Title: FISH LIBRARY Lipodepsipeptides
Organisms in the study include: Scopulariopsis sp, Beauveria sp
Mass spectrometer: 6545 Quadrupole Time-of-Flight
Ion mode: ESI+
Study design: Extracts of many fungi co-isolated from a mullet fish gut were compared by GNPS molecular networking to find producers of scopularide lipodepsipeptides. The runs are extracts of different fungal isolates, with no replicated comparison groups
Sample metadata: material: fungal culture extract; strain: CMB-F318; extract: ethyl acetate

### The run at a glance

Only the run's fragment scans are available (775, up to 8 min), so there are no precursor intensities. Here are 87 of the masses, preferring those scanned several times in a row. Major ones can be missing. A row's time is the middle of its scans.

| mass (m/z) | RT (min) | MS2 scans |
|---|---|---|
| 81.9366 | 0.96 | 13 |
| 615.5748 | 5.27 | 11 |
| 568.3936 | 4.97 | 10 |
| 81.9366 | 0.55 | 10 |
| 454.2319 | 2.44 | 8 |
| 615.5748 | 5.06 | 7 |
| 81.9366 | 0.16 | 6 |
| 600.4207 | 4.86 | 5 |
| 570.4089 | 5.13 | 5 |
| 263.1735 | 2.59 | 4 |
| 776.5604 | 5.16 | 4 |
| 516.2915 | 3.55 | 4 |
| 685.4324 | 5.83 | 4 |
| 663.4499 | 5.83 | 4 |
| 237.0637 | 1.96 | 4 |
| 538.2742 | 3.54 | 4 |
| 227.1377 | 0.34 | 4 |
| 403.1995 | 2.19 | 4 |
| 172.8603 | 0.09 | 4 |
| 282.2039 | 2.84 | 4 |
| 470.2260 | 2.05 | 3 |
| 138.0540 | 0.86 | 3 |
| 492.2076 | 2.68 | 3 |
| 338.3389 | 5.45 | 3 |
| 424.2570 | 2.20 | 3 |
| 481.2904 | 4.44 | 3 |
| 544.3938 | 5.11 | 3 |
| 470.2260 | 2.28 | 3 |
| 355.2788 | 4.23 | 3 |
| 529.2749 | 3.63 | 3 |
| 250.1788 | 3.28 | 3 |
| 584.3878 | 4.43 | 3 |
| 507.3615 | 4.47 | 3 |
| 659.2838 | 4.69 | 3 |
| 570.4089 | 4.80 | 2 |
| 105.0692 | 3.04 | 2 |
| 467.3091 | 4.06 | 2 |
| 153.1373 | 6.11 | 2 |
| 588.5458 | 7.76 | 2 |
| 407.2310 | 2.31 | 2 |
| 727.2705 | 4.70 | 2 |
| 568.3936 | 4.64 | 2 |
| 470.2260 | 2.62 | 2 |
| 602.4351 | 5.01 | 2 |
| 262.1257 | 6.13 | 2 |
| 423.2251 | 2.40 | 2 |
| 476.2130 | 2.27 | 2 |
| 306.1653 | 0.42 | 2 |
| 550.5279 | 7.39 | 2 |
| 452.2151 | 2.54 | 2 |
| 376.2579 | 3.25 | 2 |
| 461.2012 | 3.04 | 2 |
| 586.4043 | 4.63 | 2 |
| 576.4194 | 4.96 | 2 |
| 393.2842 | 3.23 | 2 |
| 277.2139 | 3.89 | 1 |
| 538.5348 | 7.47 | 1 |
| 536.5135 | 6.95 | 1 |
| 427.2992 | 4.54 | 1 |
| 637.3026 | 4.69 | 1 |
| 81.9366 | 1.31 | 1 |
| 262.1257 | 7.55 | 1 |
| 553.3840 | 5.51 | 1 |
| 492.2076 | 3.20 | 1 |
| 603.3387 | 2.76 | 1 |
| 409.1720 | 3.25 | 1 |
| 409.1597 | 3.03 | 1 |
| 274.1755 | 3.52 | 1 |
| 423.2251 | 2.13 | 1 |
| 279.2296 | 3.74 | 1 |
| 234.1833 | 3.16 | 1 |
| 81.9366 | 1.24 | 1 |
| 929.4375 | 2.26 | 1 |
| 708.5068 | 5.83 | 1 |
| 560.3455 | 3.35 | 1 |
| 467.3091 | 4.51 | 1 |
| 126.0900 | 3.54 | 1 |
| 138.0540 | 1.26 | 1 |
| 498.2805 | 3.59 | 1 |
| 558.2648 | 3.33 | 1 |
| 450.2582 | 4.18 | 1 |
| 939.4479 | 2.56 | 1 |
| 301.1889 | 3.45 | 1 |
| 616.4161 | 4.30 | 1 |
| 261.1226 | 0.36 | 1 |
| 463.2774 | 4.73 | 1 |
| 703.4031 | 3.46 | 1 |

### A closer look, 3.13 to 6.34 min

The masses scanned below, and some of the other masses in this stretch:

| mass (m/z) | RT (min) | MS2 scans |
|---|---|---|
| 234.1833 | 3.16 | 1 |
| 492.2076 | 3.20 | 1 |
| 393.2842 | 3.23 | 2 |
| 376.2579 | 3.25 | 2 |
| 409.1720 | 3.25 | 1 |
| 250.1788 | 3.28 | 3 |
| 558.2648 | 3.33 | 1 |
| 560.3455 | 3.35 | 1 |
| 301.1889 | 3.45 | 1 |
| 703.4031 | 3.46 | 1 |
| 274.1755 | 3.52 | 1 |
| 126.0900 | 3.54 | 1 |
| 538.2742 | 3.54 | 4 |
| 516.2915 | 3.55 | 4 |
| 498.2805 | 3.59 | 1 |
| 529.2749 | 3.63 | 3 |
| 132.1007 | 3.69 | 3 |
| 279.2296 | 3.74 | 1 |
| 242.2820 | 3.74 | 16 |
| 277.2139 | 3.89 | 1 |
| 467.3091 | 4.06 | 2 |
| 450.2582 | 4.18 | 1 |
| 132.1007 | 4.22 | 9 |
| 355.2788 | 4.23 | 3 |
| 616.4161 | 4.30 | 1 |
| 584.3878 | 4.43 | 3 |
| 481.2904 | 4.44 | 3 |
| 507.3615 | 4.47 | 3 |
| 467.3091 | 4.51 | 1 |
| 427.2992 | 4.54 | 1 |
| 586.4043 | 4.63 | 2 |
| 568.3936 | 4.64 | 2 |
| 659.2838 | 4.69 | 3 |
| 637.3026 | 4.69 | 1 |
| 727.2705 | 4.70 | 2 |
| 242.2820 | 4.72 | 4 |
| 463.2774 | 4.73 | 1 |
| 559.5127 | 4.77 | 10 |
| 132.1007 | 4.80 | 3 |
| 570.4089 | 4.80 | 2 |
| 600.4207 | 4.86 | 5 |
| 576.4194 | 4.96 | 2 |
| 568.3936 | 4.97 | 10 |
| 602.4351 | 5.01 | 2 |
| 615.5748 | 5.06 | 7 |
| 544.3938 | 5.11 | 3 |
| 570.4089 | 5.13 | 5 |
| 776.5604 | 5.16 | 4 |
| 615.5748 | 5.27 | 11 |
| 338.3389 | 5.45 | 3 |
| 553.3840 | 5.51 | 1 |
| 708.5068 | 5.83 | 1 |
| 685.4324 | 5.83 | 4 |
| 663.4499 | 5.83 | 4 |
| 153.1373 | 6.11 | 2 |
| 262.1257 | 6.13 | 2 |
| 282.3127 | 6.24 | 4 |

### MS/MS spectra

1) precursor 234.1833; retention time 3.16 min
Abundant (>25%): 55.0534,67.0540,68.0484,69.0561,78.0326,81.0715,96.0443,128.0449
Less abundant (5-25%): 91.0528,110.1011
Ion formula probably C15H24NO+.
Peak assignments:
  55.0534 C4H7+
  67.0540 C5H7+
  68.0484 C4H6N+
  78.0326 C5H4N+
  81.0715 C6H9+
  91.0528 C7H7+
  96.0443 C5H6NO+

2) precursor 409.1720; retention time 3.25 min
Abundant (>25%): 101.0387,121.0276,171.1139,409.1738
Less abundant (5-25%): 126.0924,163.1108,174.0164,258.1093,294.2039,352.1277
Formula candidates: C23H25N2O5+, score 0.18.

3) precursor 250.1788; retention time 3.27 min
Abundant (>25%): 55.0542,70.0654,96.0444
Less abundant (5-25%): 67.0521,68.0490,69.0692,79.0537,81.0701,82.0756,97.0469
Likely formula C15H23NO2 ([M+H]+, ion C15H24NO2+).
Peak assignments:
  55.0542 C4H7+
  67.0521 C5H7+
  68.0490 C4H6N+
  69.0692 C5H9+
  70.0654 C4H8N+
  79.0537 C6H7+
  81.0701 C6H9+
  96.0444 C5H6NO+
Ranked candidates for C15H23NO2 [M+H]+:
  0.22 1-(2,3-dihydro-1H-pyrrol-1-yl)-2-methyldec-8-ene-1,3-dione, CC=CCCCCC(=O)C(C)C(=O)N1C=CCC1
  0.78 other

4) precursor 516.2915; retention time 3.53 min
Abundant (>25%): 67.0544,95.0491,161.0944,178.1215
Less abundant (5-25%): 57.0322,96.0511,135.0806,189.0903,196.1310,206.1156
Formula candidates: C29H42NO7+, score 0.32. By mass alone: 57.0322 C3H5O+.

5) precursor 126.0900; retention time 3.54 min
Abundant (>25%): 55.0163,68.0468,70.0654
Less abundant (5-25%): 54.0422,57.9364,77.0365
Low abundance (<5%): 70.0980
Likely formula C7H11NO ([M+H]+, ion C7H12NO+). This scan alone may not settle the call.
Peak assignments:
  55.0163 C3H3O+ (C4H9N lost)
  70.0654 C4H8N+ (C3H4O lost)
  77.0365 C6H5+
Ranked candidates for C7H11NO [M+H]+:
  0.27 2-Ethyl-4,5-dimethyloxazole, CCc1nc(C)c(C)o1
  0.73 other

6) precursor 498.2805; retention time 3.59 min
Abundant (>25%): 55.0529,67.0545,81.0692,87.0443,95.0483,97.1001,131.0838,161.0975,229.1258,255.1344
Formula candidates: C22H45NO9P+, score 0.26. By mass alone: 97.1001 C7H13+, 87.0443 C4H7O2+, 67.0545 C5H7+, 55.0529 C4H7+.

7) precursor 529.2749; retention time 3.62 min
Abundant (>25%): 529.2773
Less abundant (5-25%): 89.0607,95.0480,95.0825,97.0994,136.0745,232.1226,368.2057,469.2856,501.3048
By mass alone: 97.0994 C7H13+, 89.0607 C4H9O2+. Possible markers: 89.0607 (polyethylene glycol unit).

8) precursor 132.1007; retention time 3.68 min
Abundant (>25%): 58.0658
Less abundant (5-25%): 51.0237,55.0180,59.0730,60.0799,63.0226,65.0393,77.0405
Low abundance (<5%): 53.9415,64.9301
Likely formula C6H13NO2 ([M+H]+, ion C6H14NO2+).
Peak assignments:
  51.0237 C4H3+
  55.0180 C3H3O+
  58.0658 C3H8N+ (C3H6O2 lost)
  60.0799 C3H10N+ (C3H4O2 lost)
  63.0226 C5H3+
  65.0393 C5H5+
Ranked candidates:
  0.32 Alanine betaine, CC(C(=O)[O-])[N+](C)(C)C as [M+H]+
  0.07 (2-methoxy-2-oxoethyl)-trimethylazanium, COC(=O)C[N+](C)(C)C as [M]+
  0.04 Beta-alanine betaine, C[N+](C)(C)CCC(=O)[O-] as [M+H]+
  0.04 (3-hydroxy-2-oxopropyl)-trimethylazanium, C[N+](C)(C)CC(=O)CO as [M]+
  0.53 other

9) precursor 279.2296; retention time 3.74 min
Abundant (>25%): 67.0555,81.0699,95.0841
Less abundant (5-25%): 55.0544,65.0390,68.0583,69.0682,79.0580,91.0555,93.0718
Formula candidates: C18H31O2+, score 0.69. Under C18H31O2+: fragments: 95.0841 C7H11+, 91.0555 C7H7+, 81.0699 C6H9+, 69.0682 C5H9+, 67.0555 C5H7+, 65.0390 C5H5+, 55.0544 C4H7+.

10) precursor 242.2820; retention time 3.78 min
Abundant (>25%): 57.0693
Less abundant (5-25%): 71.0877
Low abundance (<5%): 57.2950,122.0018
Composition C16H36N+; not identified further. Class: Organonitrogen compounds.
Peak assignments:
  57.0693 C4H9+

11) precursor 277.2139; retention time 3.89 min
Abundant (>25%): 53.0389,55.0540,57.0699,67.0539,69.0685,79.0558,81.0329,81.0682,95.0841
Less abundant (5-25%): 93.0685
Likely formula C18H28O2 ([M+H]+, ion C18H29O2+).
Peak assignments:
  53.0389 C4H5+
  55.0540 C4H7+
  57.0699 C4H9+
  67.0539 C5H7+
  69.0685 C5H9+
  79.0558 C6H7+
  81.0329 C5H5O+
  81.0682 C6H9+
  93.0685 C7H9+
  95.0841 C7H11+

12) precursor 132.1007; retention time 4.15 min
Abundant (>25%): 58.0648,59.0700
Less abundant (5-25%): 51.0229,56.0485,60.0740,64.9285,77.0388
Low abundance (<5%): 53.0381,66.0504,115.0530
Composition C6H14NO2+; not identified further. This scan alone may not settle the call.
Peak assignments:
  51.0229 C4H3+
  53.0381 C4H5+
  56.0485 C3H6N+ (C3H8O2 lost)
  58.0648 C3H8N+ (C3H6O2 lost)

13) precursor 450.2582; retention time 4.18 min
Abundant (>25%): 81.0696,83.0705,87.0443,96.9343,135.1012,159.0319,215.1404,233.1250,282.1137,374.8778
By mass alone: 87.0443 C4H7O2+.

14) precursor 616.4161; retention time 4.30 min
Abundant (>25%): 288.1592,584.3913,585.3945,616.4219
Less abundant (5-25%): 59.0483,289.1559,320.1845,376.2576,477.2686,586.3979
Neutral losses: CH4O to 584.3913. By mass alone: 59.0483 C3H7O+.

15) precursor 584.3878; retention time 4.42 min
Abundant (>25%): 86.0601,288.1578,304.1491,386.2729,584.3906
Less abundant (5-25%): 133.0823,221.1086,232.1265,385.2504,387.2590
By mass alone: 86.0601 C4H8NO+.

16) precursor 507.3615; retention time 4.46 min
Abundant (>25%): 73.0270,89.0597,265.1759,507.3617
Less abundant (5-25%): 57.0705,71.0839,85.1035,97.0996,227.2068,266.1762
Formula candidates: C25H51N2O8+, score 0.13. By mass alone: 97.0996 C7H13+, 89.0597 C4H9O2+, 73.0270 C3H5O2+, 71.0839 C5H11+, 57.0705 C4H9+. Possible markers: 89.0597 (polyethylene glycol unit).

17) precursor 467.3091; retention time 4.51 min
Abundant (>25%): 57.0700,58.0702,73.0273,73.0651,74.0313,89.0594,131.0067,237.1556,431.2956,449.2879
By mass alone: 89.0594 C4H9O2+, 73.0273 C3H5O2+, 57.0700 C4H9+. Possible markers: 89.0594 (polyethylene glycol unit).

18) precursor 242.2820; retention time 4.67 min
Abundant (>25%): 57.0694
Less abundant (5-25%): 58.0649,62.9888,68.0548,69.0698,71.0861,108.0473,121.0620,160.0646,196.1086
Composition C16H36N+; not identified further. This scan alone may not settle the call.
Peak assignments:
  57.0694 C4H9+
  58.0649 C3H8N+
  69.0698 C5H9+
  71.0861 C5H11+

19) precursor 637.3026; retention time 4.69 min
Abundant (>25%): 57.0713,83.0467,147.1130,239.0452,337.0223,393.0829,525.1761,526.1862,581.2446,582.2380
[M+H]+ of C33H50O8P2; best candidate, uncertain: CC(C)(C)c1ccc(OP2(=O)OCC3(CO2)COP(=O)(Oc2ccc(C(C)(C)C)cc2C(C)(C)C)OC3)c(C(C)(C)C)c1.
Peak assignments:
  57.0713 C4H9+
  393.0829 C15H23O8P2+
  525.1761 C25H35O8P2+
  581.2446 C29H43O8P2+ (C4H8 lost)
Ranked candidates for C33H50O8P2 [M+H]+:
  0.59 CC(C)(C)c1ccc(OP2(=O)OCC3(CO2)COP(=O)(Oc2ccc(C(C)(C)C)cc2C(C)(C)C)OC3)c(C(C)(C)C)c1
  0.41 other

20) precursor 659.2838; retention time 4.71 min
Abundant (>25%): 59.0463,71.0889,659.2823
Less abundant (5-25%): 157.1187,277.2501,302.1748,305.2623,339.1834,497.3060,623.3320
Appears at about the same time as scan 19, and the two masses fit one molecule, C33H50O8P2, as [M+H]+ there and [M+Na]+ here. That would make the ion C33H50NaO8P2+.

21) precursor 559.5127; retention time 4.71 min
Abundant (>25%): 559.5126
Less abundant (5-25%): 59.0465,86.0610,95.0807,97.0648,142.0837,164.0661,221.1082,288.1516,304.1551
By mass alone: 86.0610 C4H8NO+.

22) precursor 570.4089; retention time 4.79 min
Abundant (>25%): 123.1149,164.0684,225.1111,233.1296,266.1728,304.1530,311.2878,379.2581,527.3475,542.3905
No confident match or formula.

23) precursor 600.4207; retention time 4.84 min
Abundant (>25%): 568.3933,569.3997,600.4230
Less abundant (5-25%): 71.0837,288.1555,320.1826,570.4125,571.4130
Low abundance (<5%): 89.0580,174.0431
Likely formula C34H59NO6 ([M+Na]+, ion C34H59NNaO6+). This scan alone may not settle the call.
Peak assignments:
  71.0837 C5H11+
  568.3933 C33H55NNaO5+ (CH4O lost)
  570.4125 C33H57NNaO5+ (CH2O lost)
  600.4230 C34H59NNaO6+ precursor

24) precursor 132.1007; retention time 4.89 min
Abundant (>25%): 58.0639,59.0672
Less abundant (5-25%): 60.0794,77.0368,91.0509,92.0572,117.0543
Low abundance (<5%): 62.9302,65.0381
Composition C6H14NO2+; not identified further. This scan alone may not settle the call.
Peak assignments:
  58.0639 C3H8N+ (C3H6O2 lost)
  60.0794 C3H10N+ (C3H4O2 lost)
Ranked candidates:
  0.30 Alanine betaine, CC(C(=O)[O-])[N+](C)(C)C as [M+H]+
  0.06 (2-methoxy-2-oxoethyl)-trimethylazanium, COC(=O)C[N+](C)(C)C as [M]+
  0.04 Beta-alanine betaine, C[N+](C)(C)CCC(=O)[O-] as [M+H]+
  0.03 (3-hydroxy-2-oxopropyl)-trimethylazanium, C[N+](C)(C)CC(=O)CO as [M]+
  0.57 other

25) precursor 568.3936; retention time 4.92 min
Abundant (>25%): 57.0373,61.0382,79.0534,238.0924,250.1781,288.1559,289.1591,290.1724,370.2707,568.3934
Formula candidates: C30H54N3O7+, score 0.25.

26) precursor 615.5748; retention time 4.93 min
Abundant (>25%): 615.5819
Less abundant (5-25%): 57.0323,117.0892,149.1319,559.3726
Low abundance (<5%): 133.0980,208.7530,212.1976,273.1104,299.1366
By mass alone: 57.0323 C3H5O+.

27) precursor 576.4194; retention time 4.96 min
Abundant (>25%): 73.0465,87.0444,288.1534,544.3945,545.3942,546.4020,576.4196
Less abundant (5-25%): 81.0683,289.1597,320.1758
Neutral losses: CH4O to 544.3945. By mass alone: 87.0444 C4H7O2+.

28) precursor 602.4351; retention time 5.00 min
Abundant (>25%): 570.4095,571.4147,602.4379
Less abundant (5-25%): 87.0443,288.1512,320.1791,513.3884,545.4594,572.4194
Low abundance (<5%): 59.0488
Ion formula probably C34H61NNaO6+.
Peak assignments:
  59.0488 C3H7O+
  87.0443 C4H7O2+
  320.1791 C16H27NNaO4+
  570.4095 C33H57NNaO5+ (CH4O lost)
  602.4379 C34H61NNaO6+ precursor

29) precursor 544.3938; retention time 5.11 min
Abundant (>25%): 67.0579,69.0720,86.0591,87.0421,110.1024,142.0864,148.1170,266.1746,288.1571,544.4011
By mass alone: 87.0421 C4H7O2+, 86.0591 C4H8NO+.

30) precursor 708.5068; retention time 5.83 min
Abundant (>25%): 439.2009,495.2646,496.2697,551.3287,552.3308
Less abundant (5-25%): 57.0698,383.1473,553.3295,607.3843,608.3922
By mass alone: 57.0698 C4H9+.

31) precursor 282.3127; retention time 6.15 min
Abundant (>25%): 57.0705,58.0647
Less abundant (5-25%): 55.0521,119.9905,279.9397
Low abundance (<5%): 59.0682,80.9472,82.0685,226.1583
Composition C19H40N+; not identified further.
Peak assignments:
  55.0521 C4H7+
  57.0705 C4H9+
  58.0647 C3H8N+

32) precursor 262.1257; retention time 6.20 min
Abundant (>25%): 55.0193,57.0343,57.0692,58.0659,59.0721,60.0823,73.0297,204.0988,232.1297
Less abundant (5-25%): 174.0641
Formula candidates: C11H20NO6+, score 0.24. By mass alone: 73.0297 C3H5O2+, 60.0823 C3H10N+, 58.0659 C3H8N+, 57.0692 C4H9+, 57.0343 C3H5O+, 55.0193 C3H3O+.

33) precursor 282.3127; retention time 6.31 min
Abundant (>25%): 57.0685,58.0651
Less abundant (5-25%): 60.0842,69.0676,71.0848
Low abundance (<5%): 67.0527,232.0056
Composition C19H40N+; not identified further.
Peak assignments:
  57.0685 C4H9+
  58.0651 C3H8N+
  71.0848 C5H11+

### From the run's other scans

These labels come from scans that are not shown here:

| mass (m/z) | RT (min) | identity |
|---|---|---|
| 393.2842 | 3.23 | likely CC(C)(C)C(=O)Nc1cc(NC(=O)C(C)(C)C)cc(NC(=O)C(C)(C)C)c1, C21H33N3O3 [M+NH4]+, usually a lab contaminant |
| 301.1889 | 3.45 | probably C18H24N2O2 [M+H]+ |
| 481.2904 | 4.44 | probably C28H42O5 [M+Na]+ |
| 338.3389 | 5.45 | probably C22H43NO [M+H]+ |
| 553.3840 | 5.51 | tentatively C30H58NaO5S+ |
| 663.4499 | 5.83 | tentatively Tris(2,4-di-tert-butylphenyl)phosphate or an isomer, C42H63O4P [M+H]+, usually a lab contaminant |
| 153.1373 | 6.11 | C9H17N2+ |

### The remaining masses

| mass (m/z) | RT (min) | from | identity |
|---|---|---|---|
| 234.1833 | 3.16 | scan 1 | tentatively C15H24NO+ |
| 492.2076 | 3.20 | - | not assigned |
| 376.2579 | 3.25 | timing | probably [M+H]+ of the molecule that gives 393.2842 (C21H33N3O3), usually a lab contaminant |
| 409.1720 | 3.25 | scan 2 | not assigned |
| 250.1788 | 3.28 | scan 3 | probably C15H23NO2 [M+H]+ |
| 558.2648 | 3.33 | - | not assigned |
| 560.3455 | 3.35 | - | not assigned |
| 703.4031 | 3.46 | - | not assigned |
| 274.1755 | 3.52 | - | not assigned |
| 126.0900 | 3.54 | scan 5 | probably C7H11NO [M+H]+ |
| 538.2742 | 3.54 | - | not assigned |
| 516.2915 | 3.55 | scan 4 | not assigned |
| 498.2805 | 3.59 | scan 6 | not assigned |
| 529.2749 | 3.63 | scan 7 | not assigned |
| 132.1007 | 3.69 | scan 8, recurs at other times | probably C6H13NO2 [M+H]+ (perhaps background, or a peak's tail) |
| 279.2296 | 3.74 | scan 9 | not assigned |
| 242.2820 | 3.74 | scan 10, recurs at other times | C16H36N+ (perhaps background, or a peak's tail) |
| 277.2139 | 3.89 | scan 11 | probably C18H28O2 [M+H]+ |
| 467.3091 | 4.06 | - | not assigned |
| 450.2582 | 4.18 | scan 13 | not assigned |
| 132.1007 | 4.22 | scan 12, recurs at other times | probably C6H14NO2+ (perhaps background, or a peak's tail) |
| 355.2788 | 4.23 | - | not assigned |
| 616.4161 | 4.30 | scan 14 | not assigned |
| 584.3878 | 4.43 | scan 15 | not assigned |
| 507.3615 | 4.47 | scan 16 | not assigned |
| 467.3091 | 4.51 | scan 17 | not assigned |
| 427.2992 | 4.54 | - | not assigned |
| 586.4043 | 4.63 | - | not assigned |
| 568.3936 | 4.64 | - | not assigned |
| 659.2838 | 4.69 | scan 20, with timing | probably [M+Na]+ of the molecule that gives 637.3026 (C33H50O8P2), usually a lab contaminant |
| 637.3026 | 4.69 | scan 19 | tentatively CC(C)(C)c1ccc(OP2(=O)OCC3(CO2)COP(=O)(Oc2ccc(C(C)(C)C)cc2C(C)(C)C)OC3)c(C(C)(C)C)c1, C33H50O8P2 [M+H]+, usually a lab contaminant |
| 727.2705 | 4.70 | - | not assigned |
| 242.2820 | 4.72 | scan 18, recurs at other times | probably C16H36N+ (perhaps background, or a peak's tail) |
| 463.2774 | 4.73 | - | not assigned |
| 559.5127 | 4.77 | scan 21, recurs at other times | not assigned (perhaps background, or a peak's tail) |
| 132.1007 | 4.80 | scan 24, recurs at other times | probably C6H14NO2+ (perhaps background, or a peak's tail) |
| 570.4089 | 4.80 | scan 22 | not assigned |
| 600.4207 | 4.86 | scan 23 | probably C34H59NO6 [M+Na]+ |
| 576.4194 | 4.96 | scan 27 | not assigned |
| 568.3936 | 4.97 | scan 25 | not assigned |
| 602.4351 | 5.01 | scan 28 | tentatively C34H61NNaO6+ |
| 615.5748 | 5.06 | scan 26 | not assigned |
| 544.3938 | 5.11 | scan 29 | not assigned |
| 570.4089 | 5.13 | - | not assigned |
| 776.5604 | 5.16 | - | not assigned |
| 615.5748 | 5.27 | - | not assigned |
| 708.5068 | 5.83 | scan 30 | not assigned |
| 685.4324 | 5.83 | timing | probably [M+Na]+ of the molecule that gives 663.4499 (tentatively Tris(2,4-di-tert-butylphenyl)phosphate or an isomer), usually a lab contaminant |
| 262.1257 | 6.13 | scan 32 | not assigned |
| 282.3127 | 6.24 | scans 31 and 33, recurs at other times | C19H40N+ (perhaps background, or a peak's tail) |

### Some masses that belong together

- At 3.23 min, 2 masses probably come from one molecule, likely CC(C)(C)C(=O)Nc1cc(NC(=O)C(C)(C)C)cc(NC(=O)C(C)(C)C)c1 (C21H33N3O3), usually a lab contaminant: 393.2842 [M+NH4]+ and 376.2579 [M+H]+.
- At 4.69 min, 2 masses probably come from one molecule, tentatively CC(C)(C)c1ccc(OP2(=O)OCC3(CO2)COP(=O)(Oc2ccc(C(C)(C)C)cc2C(C)(C)C)OC3)c(C(C)(C)C)c1 (C33H50O8P2), usually a lab contaminant: 637.3026 [M+H]+ and 659.2838 [M+Na]+.
- At 5.83 min, 2 masses probably come from one molecule, tentatively Tris(2,4-di-tert-butylphenyl)phosphate or an isomer (C42H63O4P), usually a lab contaminant: 663.4499 [M+H]+ and 685.4324 [M+Na]+.